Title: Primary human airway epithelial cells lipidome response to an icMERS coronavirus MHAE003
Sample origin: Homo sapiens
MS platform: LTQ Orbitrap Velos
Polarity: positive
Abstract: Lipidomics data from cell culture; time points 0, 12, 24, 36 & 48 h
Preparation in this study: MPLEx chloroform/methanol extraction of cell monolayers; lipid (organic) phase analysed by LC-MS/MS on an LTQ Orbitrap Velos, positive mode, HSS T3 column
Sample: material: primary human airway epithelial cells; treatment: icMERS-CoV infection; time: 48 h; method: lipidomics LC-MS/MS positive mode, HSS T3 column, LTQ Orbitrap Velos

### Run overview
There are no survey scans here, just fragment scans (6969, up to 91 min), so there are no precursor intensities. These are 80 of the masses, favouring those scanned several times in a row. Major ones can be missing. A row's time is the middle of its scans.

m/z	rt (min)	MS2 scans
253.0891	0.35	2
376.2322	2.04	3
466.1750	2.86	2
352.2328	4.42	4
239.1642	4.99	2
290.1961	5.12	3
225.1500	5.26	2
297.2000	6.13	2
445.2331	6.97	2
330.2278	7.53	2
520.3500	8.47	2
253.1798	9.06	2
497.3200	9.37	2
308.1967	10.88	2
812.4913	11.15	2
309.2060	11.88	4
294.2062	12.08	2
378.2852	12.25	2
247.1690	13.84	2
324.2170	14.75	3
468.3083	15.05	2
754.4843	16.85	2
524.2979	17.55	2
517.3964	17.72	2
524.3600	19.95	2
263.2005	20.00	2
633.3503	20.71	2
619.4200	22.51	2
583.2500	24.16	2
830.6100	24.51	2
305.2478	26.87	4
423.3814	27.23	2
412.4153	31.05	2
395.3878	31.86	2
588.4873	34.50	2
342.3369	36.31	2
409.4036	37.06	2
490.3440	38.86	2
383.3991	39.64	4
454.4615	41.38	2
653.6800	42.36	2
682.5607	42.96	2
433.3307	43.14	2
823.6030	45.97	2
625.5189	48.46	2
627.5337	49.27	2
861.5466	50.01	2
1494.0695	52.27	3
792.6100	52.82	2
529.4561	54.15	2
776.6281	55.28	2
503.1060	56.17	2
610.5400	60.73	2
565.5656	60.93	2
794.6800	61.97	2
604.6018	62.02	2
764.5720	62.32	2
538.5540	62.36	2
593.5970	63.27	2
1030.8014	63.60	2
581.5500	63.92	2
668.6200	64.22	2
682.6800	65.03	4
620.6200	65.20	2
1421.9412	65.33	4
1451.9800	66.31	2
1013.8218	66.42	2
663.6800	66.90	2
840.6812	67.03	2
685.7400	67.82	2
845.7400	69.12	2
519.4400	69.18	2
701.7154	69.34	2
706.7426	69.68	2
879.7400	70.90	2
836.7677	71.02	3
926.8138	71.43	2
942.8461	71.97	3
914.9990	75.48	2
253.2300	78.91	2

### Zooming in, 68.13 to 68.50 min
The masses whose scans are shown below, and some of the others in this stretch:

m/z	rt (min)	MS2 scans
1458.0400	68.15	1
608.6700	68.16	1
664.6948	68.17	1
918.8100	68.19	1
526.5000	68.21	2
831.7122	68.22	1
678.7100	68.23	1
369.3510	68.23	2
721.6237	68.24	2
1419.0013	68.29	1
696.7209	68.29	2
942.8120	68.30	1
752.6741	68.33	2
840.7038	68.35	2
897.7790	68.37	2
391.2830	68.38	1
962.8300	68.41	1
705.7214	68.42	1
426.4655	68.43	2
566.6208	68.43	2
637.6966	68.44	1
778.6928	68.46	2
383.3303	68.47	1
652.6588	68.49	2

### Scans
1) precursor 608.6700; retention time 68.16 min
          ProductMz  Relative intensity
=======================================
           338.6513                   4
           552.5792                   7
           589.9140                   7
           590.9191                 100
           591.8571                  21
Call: Best ion formula, uncertain: C41H86NO+. This scan alone may not settle the call.

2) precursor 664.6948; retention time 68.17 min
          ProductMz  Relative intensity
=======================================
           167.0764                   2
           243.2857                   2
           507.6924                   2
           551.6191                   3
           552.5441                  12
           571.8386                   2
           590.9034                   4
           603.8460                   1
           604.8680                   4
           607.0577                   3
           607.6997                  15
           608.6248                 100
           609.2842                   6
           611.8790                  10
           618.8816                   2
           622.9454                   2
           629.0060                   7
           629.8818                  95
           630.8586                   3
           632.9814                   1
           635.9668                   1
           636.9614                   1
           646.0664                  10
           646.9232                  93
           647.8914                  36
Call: Reads as inorganic or metal-containing ion. (p = 0.65)

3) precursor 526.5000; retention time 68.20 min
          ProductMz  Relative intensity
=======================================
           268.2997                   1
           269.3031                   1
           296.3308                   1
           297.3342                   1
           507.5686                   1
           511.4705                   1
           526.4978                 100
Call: Reads as inorganic or metal-containing ion. This scan alone may not settle the call. (p = 0.78)

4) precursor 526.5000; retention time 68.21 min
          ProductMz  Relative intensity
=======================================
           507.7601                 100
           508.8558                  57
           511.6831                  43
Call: Reads as inorganic or metal-containing ion. This scan alone may not settle the call. (p = 0.78)

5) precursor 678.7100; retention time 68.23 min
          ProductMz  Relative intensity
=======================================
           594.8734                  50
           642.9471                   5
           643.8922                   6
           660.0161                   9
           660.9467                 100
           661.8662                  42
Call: Reads as inorganic or metal-containing ion. This scan alone may not settle the call. (p = 0.78)

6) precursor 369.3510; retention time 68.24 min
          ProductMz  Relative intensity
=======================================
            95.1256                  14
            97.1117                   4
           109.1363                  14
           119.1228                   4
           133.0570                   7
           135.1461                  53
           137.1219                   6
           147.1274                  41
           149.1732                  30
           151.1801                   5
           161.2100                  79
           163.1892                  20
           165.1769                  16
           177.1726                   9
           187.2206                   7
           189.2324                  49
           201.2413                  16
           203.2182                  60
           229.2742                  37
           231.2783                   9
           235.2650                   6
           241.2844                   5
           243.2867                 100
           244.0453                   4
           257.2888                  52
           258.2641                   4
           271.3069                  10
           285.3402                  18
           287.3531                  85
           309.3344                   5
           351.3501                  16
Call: Ion formula C27H45+; adduct and structure open. This scan alone may not settle the call. Much of the strong signal is not assigned to this ion.

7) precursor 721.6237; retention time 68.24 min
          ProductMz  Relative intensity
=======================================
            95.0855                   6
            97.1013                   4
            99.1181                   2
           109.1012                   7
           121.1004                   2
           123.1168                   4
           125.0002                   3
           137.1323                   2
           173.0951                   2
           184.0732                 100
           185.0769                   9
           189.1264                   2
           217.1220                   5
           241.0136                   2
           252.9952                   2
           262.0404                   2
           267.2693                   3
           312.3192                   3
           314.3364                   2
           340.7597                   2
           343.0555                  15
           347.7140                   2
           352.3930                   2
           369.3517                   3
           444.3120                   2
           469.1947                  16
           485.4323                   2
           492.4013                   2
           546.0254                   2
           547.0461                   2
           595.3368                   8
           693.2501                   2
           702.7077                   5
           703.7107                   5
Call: Low-mass fragments fit 109.1012 C8H13+, 95.0855 C7H11+. No confident formula. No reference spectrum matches.

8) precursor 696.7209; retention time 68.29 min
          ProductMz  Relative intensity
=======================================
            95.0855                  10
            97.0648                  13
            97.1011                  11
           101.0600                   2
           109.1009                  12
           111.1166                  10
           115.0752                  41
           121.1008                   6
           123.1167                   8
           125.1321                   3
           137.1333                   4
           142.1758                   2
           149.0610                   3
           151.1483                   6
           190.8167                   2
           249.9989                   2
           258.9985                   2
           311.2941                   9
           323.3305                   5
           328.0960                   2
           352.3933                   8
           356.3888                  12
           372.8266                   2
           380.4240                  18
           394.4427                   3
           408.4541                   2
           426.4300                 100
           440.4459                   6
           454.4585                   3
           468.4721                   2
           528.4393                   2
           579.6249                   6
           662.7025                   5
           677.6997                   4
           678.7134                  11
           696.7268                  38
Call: Mass differences fit H2O to 678.7134. Ranked ion formulas (unconfirmed): C45H94NO3+, score 0.80. Top candidate: [M+H]+ of C45H93NO3. Assuming C45H94NO3+: fragments: 678.7134 C45H92NO2+, 440.4459 C28H58NO2+, 426.4300 C27H56NO2+, 380.4240 C26H54N+, 356.3888 C23H50NO+, 352.3933 C24H50N+, 323.3305 C22H43O+, 311.2941 C20H39O2+, 151.1483 C11H19+, 123.1167 C9H15+, 121.1008 C9H13+, 115.0752 C6H11O2+, 111.1166 C8H15+, 109.1009 C8H13+, 97.1011 C7H13+, 97.0648 C6H9O+, 95.0855 C7H11+. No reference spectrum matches.

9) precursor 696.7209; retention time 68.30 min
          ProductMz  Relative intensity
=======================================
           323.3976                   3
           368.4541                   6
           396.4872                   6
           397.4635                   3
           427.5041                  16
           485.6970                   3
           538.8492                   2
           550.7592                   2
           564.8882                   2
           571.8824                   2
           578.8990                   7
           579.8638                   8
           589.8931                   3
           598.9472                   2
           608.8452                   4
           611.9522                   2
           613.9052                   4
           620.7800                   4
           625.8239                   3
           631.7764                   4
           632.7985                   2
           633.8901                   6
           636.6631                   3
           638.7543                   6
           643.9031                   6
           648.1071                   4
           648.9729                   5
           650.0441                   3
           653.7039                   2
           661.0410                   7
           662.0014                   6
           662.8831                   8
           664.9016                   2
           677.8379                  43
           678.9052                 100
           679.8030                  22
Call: Reads as inorganic or metal-containing ion. (p = 0.65)

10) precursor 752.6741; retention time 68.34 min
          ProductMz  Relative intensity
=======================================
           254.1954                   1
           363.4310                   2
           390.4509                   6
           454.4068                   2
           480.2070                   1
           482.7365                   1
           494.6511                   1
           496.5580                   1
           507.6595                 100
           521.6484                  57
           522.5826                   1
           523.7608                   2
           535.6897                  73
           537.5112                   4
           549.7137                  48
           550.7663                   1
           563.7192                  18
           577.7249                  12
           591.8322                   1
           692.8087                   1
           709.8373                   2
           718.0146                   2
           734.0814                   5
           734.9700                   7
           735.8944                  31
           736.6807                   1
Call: Ion formula C46H90NO6+; adduct and structure open. This scan alone may not settle the call. Much of the strong signal is not assigned to this ion.

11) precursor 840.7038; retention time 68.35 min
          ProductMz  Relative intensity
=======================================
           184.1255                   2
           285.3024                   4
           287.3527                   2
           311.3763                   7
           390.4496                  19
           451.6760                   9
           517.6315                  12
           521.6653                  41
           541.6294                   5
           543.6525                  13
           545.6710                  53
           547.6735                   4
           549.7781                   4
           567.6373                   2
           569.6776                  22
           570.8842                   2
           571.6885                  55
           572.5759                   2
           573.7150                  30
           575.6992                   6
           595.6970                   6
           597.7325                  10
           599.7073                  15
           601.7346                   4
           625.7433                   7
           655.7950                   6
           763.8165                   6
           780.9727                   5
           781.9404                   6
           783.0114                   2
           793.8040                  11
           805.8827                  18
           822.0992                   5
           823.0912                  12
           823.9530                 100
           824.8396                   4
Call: Best ion formula, uncertain: C53H94NO6+. This scan alone may not settle the call.

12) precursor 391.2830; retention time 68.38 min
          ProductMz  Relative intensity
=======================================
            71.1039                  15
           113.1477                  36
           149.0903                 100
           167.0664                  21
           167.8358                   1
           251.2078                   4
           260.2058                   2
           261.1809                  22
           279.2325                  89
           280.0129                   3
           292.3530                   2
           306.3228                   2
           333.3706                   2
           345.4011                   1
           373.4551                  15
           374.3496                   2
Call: Reads as siloxane background ion. This scan alone may not settle the call. (p = 0.93)

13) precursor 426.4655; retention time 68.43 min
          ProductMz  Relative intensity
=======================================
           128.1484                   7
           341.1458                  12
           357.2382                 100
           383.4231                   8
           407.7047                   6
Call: Ion formula C28H60NO+; adduct and structure open. This scan alone may not settle the call.

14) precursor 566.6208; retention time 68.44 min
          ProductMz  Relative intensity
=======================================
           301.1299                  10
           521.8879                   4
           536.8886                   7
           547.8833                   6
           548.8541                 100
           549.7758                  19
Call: Reads as inorganic or metal-containing ion. (p = 0.65)

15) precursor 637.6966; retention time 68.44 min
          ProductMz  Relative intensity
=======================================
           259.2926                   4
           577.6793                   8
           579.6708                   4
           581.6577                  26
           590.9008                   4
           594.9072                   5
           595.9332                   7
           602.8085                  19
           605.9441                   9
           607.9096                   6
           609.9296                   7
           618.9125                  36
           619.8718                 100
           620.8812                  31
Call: Reads as inorganic or metal-containing ion. (p = 0.65)

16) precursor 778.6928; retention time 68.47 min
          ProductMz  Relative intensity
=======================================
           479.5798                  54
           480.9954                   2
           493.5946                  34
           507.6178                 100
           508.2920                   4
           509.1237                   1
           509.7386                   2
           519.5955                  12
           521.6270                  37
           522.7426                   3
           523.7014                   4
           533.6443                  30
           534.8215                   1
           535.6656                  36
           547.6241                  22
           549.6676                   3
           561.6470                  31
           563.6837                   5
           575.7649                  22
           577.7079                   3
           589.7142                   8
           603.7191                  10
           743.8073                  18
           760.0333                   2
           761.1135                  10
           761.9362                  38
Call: Ion formula C48H92NO6+; adduct and structure open. This scan alone may not settle the call.

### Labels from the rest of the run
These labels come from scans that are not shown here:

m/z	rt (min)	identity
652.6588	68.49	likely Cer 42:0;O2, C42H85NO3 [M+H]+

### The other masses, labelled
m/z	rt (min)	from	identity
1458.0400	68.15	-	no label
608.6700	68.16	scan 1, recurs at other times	tentatively C41H86NO+ (perhaps background, or a peak's tail)
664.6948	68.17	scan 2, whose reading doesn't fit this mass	no label
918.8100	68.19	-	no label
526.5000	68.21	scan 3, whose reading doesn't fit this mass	no label
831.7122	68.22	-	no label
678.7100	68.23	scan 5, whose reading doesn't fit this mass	no label
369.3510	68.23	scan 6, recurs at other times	probably C27H45+ (the spectrum may be mixed) (perhaps background, or a peak's tail)
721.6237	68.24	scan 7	no label
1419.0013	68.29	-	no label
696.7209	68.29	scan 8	no label
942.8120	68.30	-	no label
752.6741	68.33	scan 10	probably C46H90NO6+ (the spectrum may be mixed)
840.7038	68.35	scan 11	tentatively C53H94NO6+
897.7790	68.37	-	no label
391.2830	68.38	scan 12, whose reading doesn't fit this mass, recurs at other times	no label (perhaps background, or a peak's tail)
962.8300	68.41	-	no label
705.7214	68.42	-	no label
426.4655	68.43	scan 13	probably C28H60NO+
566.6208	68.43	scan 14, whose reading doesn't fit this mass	no label
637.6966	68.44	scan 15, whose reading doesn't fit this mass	no label
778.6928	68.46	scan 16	probably C48H92NO6+
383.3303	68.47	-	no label